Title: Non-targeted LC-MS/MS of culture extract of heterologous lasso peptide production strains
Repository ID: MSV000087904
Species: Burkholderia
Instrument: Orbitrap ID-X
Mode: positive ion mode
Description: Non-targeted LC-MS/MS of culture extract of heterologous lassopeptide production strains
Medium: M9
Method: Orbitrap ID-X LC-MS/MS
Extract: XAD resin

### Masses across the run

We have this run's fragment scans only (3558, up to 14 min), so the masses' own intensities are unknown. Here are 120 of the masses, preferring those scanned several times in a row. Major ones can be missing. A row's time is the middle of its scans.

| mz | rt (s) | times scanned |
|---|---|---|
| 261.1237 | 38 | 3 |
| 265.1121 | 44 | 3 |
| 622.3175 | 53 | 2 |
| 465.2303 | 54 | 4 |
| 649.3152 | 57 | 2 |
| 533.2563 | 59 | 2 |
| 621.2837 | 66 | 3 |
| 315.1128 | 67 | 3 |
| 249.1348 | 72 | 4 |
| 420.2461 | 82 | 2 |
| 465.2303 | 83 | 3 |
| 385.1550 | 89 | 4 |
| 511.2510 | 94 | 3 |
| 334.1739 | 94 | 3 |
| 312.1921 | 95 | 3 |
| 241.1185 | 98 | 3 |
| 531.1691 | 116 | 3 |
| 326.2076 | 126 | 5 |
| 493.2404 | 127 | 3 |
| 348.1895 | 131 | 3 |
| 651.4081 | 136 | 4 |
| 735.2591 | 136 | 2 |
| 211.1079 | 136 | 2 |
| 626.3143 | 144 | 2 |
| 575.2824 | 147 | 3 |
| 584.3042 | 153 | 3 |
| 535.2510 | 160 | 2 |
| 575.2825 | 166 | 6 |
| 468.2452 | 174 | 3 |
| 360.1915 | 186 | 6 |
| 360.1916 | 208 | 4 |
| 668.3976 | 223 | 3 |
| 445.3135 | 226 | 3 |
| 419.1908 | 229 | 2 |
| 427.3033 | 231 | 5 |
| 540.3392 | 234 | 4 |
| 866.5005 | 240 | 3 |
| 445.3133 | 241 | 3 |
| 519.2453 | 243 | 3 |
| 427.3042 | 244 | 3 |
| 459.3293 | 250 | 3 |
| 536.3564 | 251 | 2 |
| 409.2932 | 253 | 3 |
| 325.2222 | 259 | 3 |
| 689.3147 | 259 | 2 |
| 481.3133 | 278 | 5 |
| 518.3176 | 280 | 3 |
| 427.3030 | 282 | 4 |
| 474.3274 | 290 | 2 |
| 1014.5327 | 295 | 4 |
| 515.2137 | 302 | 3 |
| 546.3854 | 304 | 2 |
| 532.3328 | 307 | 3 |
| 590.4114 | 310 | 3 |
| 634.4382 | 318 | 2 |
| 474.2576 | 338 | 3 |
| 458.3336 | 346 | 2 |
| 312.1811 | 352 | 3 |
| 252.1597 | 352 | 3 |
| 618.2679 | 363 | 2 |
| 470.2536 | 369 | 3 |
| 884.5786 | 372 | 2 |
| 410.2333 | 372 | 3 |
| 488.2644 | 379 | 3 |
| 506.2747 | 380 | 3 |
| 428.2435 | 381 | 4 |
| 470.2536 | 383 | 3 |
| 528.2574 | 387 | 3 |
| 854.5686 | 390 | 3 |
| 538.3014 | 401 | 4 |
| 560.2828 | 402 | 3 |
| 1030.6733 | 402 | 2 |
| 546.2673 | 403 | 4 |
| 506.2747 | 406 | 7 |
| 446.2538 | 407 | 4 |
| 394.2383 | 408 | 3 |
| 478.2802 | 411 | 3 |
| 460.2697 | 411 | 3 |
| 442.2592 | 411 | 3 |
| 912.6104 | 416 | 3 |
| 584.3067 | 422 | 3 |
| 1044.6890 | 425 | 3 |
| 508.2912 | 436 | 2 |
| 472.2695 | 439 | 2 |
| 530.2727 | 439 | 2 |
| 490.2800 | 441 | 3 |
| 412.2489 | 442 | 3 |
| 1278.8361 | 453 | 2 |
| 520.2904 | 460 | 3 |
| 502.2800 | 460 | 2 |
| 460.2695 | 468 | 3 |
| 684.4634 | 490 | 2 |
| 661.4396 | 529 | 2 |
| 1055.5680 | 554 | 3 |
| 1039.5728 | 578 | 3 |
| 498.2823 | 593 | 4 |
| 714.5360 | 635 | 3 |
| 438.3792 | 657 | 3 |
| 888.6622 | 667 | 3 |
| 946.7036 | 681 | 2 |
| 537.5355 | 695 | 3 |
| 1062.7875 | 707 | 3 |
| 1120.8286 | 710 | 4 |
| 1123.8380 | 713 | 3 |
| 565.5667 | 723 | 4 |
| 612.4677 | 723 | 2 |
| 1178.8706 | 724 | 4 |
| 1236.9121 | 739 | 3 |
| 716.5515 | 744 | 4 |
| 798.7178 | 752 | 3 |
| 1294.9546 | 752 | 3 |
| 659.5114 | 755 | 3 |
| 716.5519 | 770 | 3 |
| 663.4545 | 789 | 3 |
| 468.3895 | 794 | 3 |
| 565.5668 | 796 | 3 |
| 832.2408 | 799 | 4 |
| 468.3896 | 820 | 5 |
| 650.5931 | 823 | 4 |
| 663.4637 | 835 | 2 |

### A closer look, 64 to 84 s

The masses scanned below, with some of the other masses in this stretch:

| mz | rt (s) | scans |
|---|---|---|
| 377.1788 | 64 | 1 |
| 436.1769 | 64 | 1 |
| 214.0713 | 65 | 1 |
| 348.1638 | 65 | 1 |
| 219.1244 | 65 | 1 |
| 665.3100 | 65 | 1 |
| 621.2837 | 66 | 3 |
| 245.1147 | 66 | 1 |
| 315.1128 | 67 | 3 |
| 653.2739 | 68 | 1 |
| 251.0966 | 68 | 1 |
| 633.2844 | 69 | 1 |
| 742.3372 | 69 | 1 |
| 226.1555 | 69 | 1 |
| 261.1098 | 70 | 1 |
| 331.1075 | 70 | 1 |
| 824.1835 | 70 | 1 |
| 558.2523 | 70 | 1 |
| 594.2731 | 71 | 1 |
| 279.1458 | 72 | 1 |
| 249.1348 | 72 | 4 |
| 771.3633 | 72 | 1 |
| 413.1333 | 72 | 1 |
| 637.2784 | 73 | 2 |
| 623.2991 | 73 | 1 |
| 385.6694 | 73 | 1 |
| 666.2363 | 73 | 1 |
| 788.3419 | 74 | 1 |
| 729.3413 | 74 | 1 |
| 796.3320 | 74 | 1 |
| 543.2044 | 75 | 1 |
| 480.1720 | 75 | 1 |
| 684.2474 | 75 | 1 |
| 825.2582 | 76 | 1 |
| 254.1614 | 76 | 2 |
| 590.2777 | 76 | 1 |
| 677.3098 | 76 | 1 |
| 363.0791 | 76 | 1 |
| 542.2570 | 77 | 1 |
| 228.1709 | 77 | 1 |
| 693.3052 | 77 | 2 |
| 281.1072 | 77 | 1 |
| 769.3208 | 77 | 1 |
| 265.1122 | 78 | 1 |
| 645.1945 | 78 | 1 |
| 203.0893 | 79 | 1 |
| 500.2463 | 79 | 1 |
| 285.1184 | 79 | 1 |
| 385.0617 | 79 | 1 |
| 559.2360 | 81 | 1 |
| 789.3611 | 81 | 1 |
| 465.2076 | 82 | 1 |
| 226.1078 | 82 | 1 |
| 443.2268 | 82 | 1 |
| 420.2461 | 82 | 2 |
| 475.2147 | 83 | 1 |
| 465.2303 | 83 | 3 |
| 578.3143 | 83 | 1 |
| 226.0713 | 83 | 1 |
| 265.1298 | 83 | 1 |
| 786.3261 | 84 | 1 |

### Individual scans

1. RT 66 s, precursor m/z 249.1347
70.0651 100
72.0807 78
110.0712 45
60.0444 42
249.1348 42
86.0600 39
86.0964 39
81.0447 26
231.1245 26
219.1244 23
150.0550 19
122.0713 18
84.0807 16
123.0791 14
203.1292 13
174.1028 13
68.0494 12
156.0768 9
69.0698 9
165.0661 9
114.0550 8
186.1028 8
Ion formula probably C12H17N4O2+. This scan alone may not settle the call. Estimated probability 0.77.
Assigned peaks: 60.0444 C2H6NO+ (loss of C10H11N3O); 68.0494 C4H6N+ (loss of C8H11N3O2); 69.0698 C5H9+ (loss of C7H8N4O2); 70.0651 C4H8N+ (loss of C8H9N3O2); 72.0807 C4H10N+ (loss of C8H7N3O2); 81.0447 C4H5N2+ (loss of C8H12N2O2); 84.0807 C5H10N+ (loss of C7H7N3O2); 86.0600 C4H8NO+ (loss of C8H9N3O); 86.0964 C5H12N+ (loss of C7H5N3O2); 110.0712 C5H8N3+ (loss of C7H9NO2); 114.0550 C5H8NO2+ (loss of C7H9N3); 122.0713 C6H8N3+ (loss of C6H9NO2); 123.0791 C6H9N3+•; 150.0550 C8H8NO2+ (loss of C4H9N3); 156.0768 C6H10N3O2+ (loss of C6H7N); 165.0661 C8H9N2O2+ (loss of C4H8N2); 174.1028 C10H12N3+ (loss of C2H5NO2); 186.1028 C11H12N3+ (loss of CH5NO2); 203.1292 C11H15N4+ (loss of CH2O2); 219.1244 C11H15N4O+ (loss of CH2O); 231.1245 C12H15N4O+ (loss of H2O); 249.1348 precursor

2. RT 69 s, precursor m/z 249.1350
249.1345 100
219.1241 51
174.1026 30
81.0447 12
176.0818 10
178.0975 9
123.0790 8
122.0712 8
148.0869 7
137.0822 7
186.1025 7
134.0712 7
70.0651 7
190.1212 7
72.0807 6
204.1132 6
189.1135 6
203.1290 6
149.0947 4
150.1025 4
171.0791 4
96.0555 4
Ion formula probably C12H17N4O2+. Estimated probability 0.79.
Assigned peaks: 70.0651 C4H8N+ (loss of C8H9N3O2); 72.0807 C4H10N+ (loss of C8H7N3O2); 81.0447 C4H5N2+ (loss of C8H12N2O2); 96.0555 C4H6N3+ (loss of C8H11NO2); 122.0712 C6H8N3+ (loss of C6H9NO2); 123.0790 C6H9N3+•; 134.0712 C7H8N3+ (loss of C5H9NO2); 137.0822 C6H9N4+ (loss of C6H8O2); 148.0869 C8H10N3+ (loss of C4H7NO2); 150.1025 C8H12N3+ (loss of C4H5NO2); 174.1026 C10H12N3+ (loss of C2H5NO2); 176.0818 C9H10N3O+ (loss of C3H7NO); 178.0975 C9H12N3O+ (loss of C3H5NO); 186.1025 C11H12N3+ (loss of CH5NO2); 189.1135 C10H13N4+ (loss of C2H4O2); 190.1212 C10H14N4+•; 203.1290 C11H15N4+ (loss of CH2O2); 204.1132 C11H14N3O+ (loss of CH3NO); 219.1241 C11H15N4O+ (loss of CH2O); 249.1345 precursor

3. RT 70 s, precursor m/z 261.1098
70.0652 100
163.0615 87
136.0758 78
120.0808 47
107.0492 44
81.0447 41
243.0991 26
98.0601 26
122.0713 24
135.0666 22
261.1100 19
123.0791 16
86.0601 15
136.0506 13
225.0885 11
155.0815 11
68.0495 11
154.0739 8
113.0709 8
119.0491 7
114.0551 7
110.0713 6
The ion is best explained as C11H13N6O2+.
Assigned peaks: 68.0495 C4H6N+ (loss of C7H7N5O2); 70.0652 C4H8N+ (loss of C7H5N5O2); 81.0447 C4H5N2+ (loss of C7H8N4O2); 86.0601 C4H8NO+ (loss of C7H5N5O); 98.0601 C5H8NO+ (loss of C6H5N5O); 107.0492 C7H7O+ (loss of C4H6N6O); 110.0713 C5H8N3+ (loss of C6H5N3O2); 113.0709 C5H9N2O+ (loss of C6H4N4O); 114.0551 C5H8NO2+ (loss of C6H5N5); 120.0808 C8H10N+ (loss of C3H3N5O2); 122.0713 C6H8N3+ (loss of C5H5N3O2); 123.0791 C6H9N3+•; 135.0666 C6H7N4+ (loss of C5H6N2O2); 136.0506 C6H6N3O+ (loss of C5H7N3O); 136.0758 C8H10NO+ (loss of C3H3N5O); 155.0815 C7H11N2O2+ (loss of C4H2N4); 163.0615 C7H7N4O+ (loss of C4H6N2O); 225.0885 C11H9N6+ (loss of 2 H2O); 243.0991 C11H11N6O+ (loss of H2O); 261.1100 precursor

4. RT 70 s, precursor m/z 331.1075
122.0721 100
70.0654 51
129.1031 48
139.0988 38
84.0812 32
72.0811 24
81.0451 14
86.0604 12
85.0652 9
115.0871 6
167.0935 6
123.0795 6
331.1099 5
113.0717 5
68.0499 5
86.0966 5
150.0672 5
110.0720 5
Ion C12H19N4O5S+, likely [M+H]+ of C12H18N4O5S; structure open. This scan alone may not settle the call. Estimated probability 0.89.
Assigned peaks: 68.0499 C4H6N+; 70.0654 C4H8N+; 72.0811 C4H10N+; 81.0451 C4H5N2+; 84.0812 C5H10N+; 85.0652 C5H9O+; 86.0604 C4H8NO+; 86.0966 C5H12N+; 110.0720 C5H8N3+; 113.0717 C5H9N2O+; 115.0871 C5H11N2O+; 122.0721 C6H8N3+; 123.0795 C8H11O+; 129.1031 C6H13N2O+; 167.0935 C7H11N4O+ (loss of C5H8O4S); 331.1099 precursor
Candidates for C12H18N4O5S [M+H]+, with the chance of each: CC(=C(CCO)S(=O)(=O)O)N(C=O)Cc1cnc(C)nc1N 0.28; not listed 0.72

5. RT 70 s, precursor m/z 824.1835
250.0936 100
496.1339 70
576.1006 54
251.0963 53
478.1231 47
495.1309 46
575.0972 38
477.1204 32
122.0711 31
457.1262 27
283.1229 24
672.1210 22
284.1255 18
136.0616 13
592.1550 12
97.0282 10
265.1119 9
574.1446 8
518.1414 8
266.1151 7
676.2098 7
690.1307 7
Small ions: 136.0616 C5H6N5+, 122.0711 C6H8N3+, 97.0282 C5H5O2+.

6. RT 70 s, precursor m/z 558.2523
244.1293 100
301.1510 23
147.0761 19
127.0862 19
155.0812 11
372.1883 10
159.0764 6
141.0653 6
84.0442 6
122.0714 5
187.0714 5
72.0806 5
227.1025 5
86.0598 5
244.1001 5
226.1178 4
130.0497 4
Ion formula probably C22H36N7O10+. Another ion of the same compound would help confirm this. Estimated probability 0.70.
Assigned peaks: 72.0806 C4H10N+; 84.0442 C4H6NO+; 86.0598 C4H8NO+; 122.0714 C6H8N3+; 127.0862 C6H11N2O+; 130.0497 C5H8NO3+; 141.0653 C6H9N2O2+; 147.0761 C5H11N2O3+; 155.0812 C7H11N2O2+; 159.0764 C6H11N2O3+; 187.0714 C7H11N2O4+; 226.1178 C10H16N3O3+; 227.1025 C10H15N2O4+; 244.1293 C10H18N3O4+; 301.1510 C12H21N4O5+; 372.1883 C15H26N5O6+ (loss of C7H10N2O4)

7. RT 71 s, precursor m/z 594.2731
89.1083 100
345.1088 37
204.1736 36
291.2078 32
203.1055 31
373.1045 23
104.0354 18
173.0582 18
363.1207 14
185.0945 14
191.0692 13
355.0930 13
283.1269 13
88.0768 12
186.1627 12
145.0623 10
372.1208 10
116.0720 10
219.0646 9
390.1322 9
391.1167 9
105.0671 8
Ion formula probably C22H40N7O12+. Another ion of the same compound would help confirm this.

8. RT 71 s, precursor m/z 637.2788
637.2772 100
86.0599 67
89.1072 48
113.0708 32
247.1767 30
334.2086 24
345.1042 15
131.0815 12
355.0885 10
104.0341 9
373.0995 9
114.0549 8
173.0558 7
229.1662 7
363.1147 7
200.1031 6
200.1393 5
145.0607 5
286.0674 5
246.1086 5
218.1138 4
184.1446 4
Tentatively Malleobactin A, NCCCCNC(=O)C(CCCN(O)C=O)NC(=O)C(CO)NC(=O)C(NC(=O)C(CCC[N+](=O)[O-])NC=O)C(O)C(=O)O or a related isomer (C23H40N8O13, [M+H]+). Estimated probability 0.52. Class: Carboxylic acids and derivatives.
Assigned peaks: 86.0599 C4H8NO+; 89.1072 C4H13N2+; 104.0341 C3H6NO3+; 113.0708 C5H9N2O+; 114.0549 C5H8NO2+; 131.0815 C5H11N2O2+; 145.0607 C5H9N2O3+; 173.0558 C6H9N2O4+; 184.1446 C9H18N3O+; 200.1031 C8H14N3O3+; 200.1393 C9H18N3O2+; 229.1662 C10H21N4O2+; 247.1767 C10H23N4O3+; 334.2086 C13H28N5O5+; 355.0885 C13H15N4O8+; 363.1147 C12H19N4O9+; 373.0995 C13H17N4O9+; 637.2772 precursor
Candidates for C23H40N8O13 [M+H]+, with the chance of each: Malleobactin A, NCCCCNC(=O)C(CCCN(O)C=O)NC(=O)C(CO)NC(=O)C(NC(=O)C(CCC[N+](=O)[O-])NC=O)C(O)C(=O)O 0.37; not listed 0.63

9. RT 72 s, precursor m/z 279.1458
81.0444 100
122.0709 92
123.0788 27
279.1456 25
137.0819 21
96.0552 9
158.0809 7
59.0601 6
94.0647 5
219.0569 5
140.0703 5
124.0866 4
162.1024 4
Tentative formulas, best first: C13H19N4O3+, score 0.23. Small ions: 158.0809 C7H12NO3+, 137.0819 C6H9N4+, 122.0709 C6H8N3+, 96.0552 C4H6N3+, 81.0444 C4H5N2+, 59.0601 C2H7N2+.

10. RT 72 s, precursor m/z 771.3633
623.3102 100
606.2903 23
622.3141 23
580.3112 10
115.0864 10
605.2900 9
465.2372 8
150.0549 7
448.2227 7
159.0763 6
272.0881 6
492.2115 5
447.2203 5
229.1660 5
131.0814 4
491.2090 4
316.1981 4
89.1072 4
Small ions: 159.0763 C6H11N2O3+, 115.0864 C5H11N2O+.

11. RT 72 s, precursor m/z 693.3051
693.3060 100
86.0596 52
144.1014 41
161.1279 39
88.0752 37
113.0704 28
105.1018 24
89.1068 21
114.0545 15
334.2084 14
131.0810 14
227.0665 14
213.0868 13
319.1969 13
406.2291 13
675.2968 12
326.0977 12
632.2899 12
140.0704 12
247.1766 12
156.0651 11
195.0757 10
Small ions: 161.1279 C7H17N2O2+, 156.0651 C7H10NO3+, 144.1014 C7H14NO2+, 140.0704 C7H10NO2+, 131.0810 C5H11N2O2+, 114.0545 C5H8NO2+, 113.0704 C5H9N2O+, 105.1018 C4H13N2O+, 89.1068 C4H13N2+, 88.0752 C4H10NO+, 86.0596 C4H8NO+.

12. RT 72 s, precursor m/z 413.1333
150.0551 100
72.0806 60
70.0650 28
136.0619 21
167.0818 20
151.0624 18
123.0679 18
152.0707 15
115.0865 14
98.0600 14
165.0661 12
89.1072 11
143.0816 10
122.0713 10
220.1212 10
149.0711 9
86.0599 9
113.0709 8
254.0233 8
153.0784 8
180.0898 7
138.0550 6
Small ions: 167.0818 C8H11N2O2+, 152.0707 C8H10NO2+, 143.0816 C6H11N2O2+, 138.0550 C7H8NO2+, 136.0619 C5H6N5+, 122.0713 C6H8N3+, 115.0865 C5H11N2O+, 113.0709 C5H9N2O+, 98.0600 C5H8NO+, 89.1072 C4H13N2+, 86.0599 C4H8NO+, 72.0806 C4H10N+, 70.0650 C4H8N+.

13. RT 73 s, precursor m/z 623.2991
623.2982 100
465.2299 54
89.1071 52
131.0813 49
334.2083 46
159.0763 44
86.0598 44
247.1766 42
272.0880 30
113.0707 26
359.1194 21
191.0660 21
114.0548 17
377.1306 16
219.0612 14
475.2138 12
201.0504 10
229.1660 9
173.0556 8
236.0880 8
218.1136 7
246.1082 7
Ion C23H43N8O12+, likely [M+H]+ of C23H42N8O12; structure open. Estimated probability 0.99. Class: Carboxylic acids and derivatives.
Assigned peaks: 86.0598 C4H8NO+; 89.1071 C4H13N2+; 113.0707 C5H9N2O+; 114.0548 C5H8NO2+; 131.0813 C5H11N2O2+; 159.0763 C6H11N2O3+; 173.0556 C6H9N2O4+; 191.0660 C6H11N2O5+; 201.0504 C7H9N2O5+; 218.1136 C8H16N3O4+; 219.0612 C7H11N2O6+; 229.1660 C10H21N4O2+; 246.1082 C9H16N3O5+; 247.1766 C10H23N4O3+; 334.2083 C13H28N5O5+; 359.1194 C13H19N4O8+; 377.1306 C13H21N4O9+; 465.2299 C17H33N6O9+ (loss of C6H10N2O3); 475.2138 C18H31N6O9+ (loss of C5H12N2O3); 623.2982 precursor
Candidates for C23H42N8O12 [M+H]+, with the chance of each: Malleobactin X, NCCCCNC(=O)C(CCCN(O)C=O)NC(=O)C(CO)NC(=O)C(NC(=O)C(N)CCCN(O)C=O)C(O)C(=O)O 0.18; Malleobactin B, NCCCCNC(=O)C(CCCN(O)C=O)NC(=O)C(CO)NC(=O)C(NC(=O)C(CCCNO)NC=O)C(O)C(=O)O 0.15; not listed 0.67

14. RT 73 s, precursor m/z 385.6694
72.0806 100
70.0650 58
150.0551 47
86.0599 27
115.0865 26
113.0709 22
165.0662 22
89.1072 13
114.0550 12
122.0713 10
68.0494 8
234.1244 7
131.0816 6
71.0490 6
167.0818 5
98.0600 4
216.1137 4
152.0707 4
Small ions: 167.0818 C8H11N2O2+, 131.0816 C5H11N2O2+, 122.0713 C6H8N3+, 115.0865 C5H11N2O+, 114.0550 C5H8NO2+, 113.0709 C5H9N2O+, 89.1072 C4H13N2+, 86.0599 C4H8NO+, 72.0806 C4H10N+, 71.0490 C4H7O+, 70.0650 C4H8N+, 68.0494 C4H6N+.

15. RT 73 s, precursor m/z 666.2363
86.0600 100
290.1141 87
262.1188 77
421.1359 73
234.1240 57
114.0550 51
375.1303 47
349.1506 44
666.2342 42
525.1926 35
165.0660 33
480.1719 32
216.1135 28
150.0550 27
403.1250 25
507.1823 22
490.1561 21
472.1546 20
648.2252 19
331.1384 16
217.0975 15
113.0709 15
Precursor loses H2O to 648.2252. Small ions: 114.0550 C5H8NO2+, 113.0709 C5H9N2O+, 86.0600 C4H8NO+.

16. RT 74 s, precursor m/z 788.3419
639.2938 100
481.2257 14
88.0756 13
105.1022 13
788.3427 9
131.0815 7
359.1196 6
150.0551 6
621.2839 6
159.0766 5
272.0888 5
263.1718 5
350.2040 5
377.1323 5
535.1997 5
Small ions: 159.0766 C6H11N2O3+, 131.0815 C5H11N2O2+, 105.1022 C4H13N2O+, 88.0756 C4H10NO+.

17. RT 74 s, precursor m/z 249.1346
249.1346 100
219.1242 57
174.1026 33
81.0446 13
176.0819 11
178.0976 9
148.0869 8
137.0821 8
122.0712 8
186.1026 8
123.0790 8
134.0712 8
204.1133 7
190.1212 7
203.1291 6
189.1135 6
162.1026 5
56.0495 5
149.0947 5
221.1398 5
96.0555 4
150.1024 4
Ion formula probably C12H17N4O2+. Estimated probability 0.79.
Assigned peaks: 56.0495 C3H6N+ (loss of C9H11N3O2); 81.0446 C4H5N2+ (loss of C8H12N2O2); 96.0555 C4H6N3+ (loss of C8H11NO2); 122.0712 C6H8N3+ (loss of C6H9NO2); 123.0790 C6H9N3+•; 134.0712 C7H8N3+ (loss of C5H9NO2); 137.0821 C6H9N4+ (loss of C6H8O2); 148.0869 C8H10N3+ (loss of C4H7NO2); 150.1024 C8H12N3+ (loss of C4H5NO2); 162.1026 C9H12N3+ (loss of C3H5NO2); 174.1026 C10H12N3+ (loss of C2H5NO2); 176.0819 C9H10N3O+ (loss of C3H7NO); 178.0976 C9H12N3O+ (loss of C3H5NO); 186.1026 C11H12N3+ (loss of CH5NO2); 189.1135 C10H13N4+ (loss of C2H4O2); 190.1212 C10H14N4+•; 203.1291 C11H15N4+ (loss of CH2O2); 204.1133 C11H14N3O+ (loss of CH3NO); 219.1242 C11H15N4O+ (loss of CH2O); 249.1346 precursor

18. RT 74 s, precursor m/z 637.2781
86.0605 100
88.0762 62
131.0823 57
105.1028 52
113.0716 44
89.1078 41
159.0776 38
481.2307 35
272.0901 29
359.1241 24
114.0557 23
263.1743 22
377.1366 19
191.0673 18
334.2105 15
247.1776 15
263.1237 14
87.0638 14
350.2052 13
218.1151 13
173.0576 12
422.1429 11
Tentatively Malleobactin A, NCCCCNC(=O)C(CCCN(O)C=O)NC(=O)C(CO)NC(=O)C(NC(=O)C(CCC[N+](=O)[O-])NC=O)C(O)C(=O)O or a related isomer (C23H40N8O13, [M+H]+). Estimated probability 0.50. Class: Carboxylic acids and derivatives. This scan alone may not settle the call.
Assigned peaks: 86.0605 C4H8NO+; 88.0762 C4H10NO+; 89.1078 C4H13N2+; 105.1028 C4H13N2O+; 113.0716 C5H9N2O+; 114.0557 C5H8NO2+; 131.0823 C5H11N2O2+; 173.0576 C7H5N6+; 191.0673 C7H7N6O+; 218.1151 C9H12N7+; 263.1237 C10H19N2O6+; 263.1743 C15H23N2O2+; 272.0901 C13H12N4O3+•
Candidates for C23H40N8O13 [M+H]+, with the chance of each: Malleobactin A, NCCCCNC(=O)C(CCCN(O)C=O)NC(=O)C(CO)NC(=O)C(NC(=O)C(CCC[N+](=O)[O-])NC=O)C(O)C(=O)O 0.30; not listed 0.70

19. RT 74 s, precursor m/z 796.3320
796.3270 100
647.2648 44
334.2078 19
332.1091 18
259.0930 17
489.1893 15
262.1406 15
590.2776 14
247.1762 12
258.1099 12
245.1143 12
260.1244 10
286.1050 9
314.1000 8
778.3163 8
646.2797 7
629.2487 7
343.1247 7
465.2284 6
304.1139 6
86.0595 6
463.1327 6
Small ions: 86.0595 C4H8NO+.

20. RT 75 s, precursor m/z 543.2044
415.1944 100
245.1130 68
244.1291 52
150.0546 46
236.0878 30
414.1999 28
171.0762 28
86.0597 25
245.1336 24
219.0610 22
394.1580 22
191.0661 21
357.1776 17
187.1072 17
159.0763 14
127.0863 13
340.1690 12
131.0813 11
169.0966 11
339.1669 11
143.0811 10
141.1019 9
Small ions: 171.0762 C7H11N2O3+, 169.0966 C8H13N2O2+, 159.0763 C6H11N2O3+, 143.0811 C6H11N2O2+, 141.1019 C7H13N2O+, 131.0813 C5H11N2O2+, 127.0863 C6H11N2O+, 86.0597 C4H8NO+.

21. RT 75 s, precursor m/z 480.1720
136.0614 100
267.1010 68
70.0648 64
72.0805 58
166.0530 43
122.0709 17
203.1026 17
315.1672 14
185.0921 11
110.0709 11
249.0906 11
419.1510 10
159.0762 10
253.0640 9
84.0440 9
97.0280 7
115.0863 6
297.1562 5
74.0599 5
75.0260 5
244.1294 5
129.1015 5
Small ions: 159.0762 C6H11N2O3+, 136.0614 C5H6N5+, 122.0709 C6H8N3+, 115.0863 C5H11N2O+, 110.0709 C5H8N3+, 97.0280 C5H5O2+, 84.0440 C4H6NO+, 74.0599 C3H8NO+, 72.0805 C4H10N+, 70.0648 C4H8N+.

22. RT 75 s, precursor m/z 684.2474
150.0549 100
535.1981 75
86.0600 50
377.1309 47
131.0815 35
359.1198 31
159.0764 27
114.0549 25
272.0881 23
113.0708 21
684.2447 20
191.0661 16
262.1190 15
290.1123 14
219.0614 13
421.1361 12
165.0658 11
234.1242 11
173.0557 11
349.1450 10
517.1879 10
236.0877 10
Tentative formulas, best first: C26H42N3O18+, score 0.20. Small ions: 173.0557 C6H9N2O4+, 159.0764 C6H11N2O3+, 131.0815 C5H11N2O2+, 114.0549 C5H8NO2+, 113.0708 C5H9N2O+, 86.0600 C4H8NO+.

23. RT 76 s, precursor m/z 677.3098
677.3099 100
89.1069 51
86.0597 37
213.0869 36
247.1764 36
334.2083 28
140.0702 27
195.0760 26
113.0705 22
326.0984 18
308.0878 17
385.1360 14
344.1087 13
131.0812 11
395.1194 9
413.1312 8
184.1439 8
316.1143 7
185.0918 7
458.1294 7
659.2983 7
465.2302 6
Precursor loses H2O to 659.2983. Small ions: 140.0702 C7H10NO2+, 131.0812 C5H11N2O2+, 113.0705 C5H9N2O+, 89.1069 C4H13N2+, 86.0597 C4H8NO+.

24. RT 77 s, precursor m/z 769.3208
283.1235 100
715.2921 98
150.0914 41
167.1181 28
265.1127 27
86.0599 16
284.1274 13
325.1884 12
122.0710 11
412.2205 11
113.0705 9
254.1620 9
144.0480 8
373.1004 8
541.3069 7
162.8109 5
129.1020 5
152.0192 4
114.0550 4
Small ions: 167.1181 C9H15N2O+, 150.0914 C9H12NO+, 122.0710 C6H8N3+, 113.0705 C5H9N2O+, 86.0599 C4H8NO+.

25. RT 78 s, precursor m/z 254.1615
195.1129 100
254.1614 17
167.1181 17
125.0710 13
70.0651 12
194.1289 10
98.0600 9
Tentatively Verpacamide A, NC(N)=NCCCC1NC(=O)C2CCCN2C1=O or a related isomer (C11H19N5O2, [M+H]+). Estimated probability 0.60. Class: Carboxylic acids and derivatives.
Assigned peaks: 70.0651 C4H8N+ (loss of C7H12N4O2); 98.0600 C5H8NO+ (loss of C6H12N4O); 125.0710 C6H9N2O+ (loss of C5H11N3O); 167.1181 C9H15N2O+ (loss of C2H5N3O); 194.1289 C10H16N3O+ (loss of CH4N2O); 195.1129 C10H15N2O2+ (loss of CH5N3); 254.1614 precursor

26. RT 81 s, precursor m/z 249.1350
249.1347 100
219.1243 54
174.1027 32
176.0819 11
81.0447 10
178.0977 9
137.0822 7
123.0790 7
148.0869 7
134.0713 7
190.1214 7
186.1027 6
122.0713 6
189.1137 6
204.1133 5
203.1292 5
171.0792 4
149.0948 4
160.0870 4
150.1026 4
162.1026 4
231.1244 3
Ion formula probably C12H17N4O2+. Estimated probability 0.79.
Assigned peaks: 81.0447 C4H5N2+ (loss of C8H12N2O2); 122.0713 C6H8N3+ (loss of C6H9NO2); 123.0790 C6H9N3+•; 134.0713 C7H8N3+ (loss of C5H9NO2); 137.0822 C6H9N4+ (loss of C6H8O2); 148.0869 C8H10N3+ (loss of C4H7NO2); 150.1026 C8H12N3+ (loss of C4H5NO2); 160.0870 C9H10N3+ (loss of C3H7NO2); 162.1026 C9H12N3+ (loss of C3H5NO2); 174.1027 C10H12N3+ (loss of C2H5NO2); 176.0819 C9H10N3O+ (loss of C3H7NO); 178.0977 C9H12N3O+ (loss of C3H5NO); 186.1027 C11H12N3+ (loss of CH5NO2); 189.1137 C10H13N4+ (loss of C2H4O2); 190.1214 C10H14N4+•; 203.1292 C11H15N4+ (loss of CH2O2); 204.1133 C11H14N3O+ (loss of CH3NO); 219.1243 C11H15N4O+ (loss of CH2O); 231.1244 C12H15N4O+ (loss of H2O); 249.1347 precursor

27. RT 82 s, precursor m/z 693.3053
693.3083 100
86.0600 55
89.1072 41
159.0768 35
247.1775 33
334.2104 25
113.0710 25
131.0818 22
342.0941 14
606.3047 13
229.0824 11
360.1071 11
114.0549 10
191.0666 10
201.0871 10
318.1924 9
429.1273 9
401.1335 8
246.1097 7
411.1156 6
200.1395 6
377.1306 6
Small ions: 159.0768 C6H11N2O3+, 131.0818 C5H11N2O2+, 114.0549 C5H8NO2+, 113.0710 C5H9N2O+, 89.1072 C4H13N2+, 86.0600 C4H8NO+.

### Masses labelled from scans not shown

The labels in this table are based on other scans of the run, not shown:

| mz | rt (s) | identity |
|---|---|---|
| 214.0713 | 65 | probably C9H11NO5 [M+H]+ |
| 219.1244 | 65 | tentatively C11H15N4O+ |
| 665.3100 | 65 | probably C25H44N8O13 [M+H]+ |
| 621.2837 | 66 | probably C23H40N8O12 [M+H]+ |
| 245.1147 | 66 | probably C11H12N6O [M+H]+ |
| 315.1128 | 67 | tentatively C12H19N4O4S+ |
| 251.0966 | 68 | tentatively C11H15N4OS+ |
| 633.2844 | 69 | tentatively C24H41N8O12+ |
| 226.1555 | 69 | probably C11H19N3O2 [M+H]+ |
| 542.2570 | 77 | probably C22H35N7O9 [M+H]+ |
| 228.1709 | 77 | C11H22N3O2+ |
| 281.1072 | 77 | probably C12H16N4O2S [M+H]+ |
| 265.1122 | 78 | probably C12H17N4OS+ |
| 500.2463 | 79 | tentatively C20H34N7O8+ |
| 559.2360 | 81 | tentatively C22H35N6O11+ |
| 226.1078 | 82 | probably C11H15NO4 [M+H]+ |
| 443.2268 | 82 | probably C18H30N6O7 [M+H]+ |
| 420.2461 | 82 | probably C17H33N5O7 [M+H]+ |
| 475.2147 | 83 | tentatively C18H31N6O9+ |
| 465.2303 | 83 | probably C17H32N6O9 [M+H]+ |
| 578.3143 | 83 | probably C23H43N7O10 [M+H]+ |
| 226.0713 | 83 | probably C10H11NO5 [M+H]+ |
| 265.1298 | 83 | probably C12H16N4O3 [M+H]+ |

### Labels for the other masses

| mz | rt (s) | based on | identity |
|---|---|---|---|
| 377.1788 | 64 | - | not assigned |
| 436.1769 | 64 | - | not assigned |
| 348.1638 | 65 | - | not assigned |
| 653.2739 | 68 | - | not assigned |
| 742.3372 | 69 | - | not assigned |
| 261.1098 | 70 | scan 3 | C11H13N6O2+ |
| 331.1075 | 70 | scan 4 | probably C12H18N4O5S [M+H]+ |
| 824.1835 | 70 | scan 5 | not assigned |
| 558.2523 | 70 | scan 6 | tentatively C22H36N7O10+ |
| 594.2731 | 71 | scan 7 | tentatively C22H40N7O12+ |
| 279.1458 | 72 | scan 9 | not assigned |
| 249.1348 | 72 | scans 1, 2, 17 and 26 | tentatively C12H17N4O2+ |
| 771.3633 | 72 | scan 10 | not assigned |
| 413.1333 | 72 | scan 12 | not assigned |
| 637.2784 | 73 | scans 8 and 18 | tentatively Malleobactin A or an isomer, C23H40N8O13 [M+H]+ |
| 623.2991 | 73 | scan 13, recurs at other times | probably C23H42N8O12 [M+H]+ (perhaps background, or a peak's tail) |
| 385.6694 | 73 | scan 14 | not assigned |
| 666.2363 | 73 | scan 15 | not assigned |
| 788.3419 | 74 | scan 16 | not assigned |
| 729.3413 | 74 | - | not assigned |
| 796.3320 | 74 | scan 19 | not assigned |
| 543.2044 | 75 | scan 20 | not assigned |
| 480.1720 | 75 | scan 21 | not assigned |
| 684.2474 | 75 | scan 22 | not assigned |
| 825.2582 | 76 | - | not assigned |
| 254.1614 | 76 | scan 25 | tentatively Verpacamide A or an isomer, C11H19N5O2 [M+H]+ |
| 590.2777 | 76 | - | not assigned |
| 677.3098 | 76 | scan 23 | not assigned |
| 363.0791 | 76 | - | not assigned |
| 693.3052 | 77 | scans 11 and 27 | not assigned |
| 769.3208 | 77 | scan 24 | not assigned |
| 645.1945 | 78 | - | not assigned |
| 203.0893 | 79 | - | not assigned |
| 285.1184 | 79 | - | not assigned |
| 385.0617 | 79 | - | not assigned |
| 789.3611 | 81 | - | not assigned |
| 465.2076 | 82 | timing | probably [M+Na]+ of the molecule that gives 443.2268 (C18H30N6O7) |
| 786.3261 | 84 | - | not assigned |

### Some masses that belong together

- At 82 s, 2 masses probably come from one molecule, C18H30N6O7: 443.2268 [M+H]+ and 465.2076 [M+Na]+.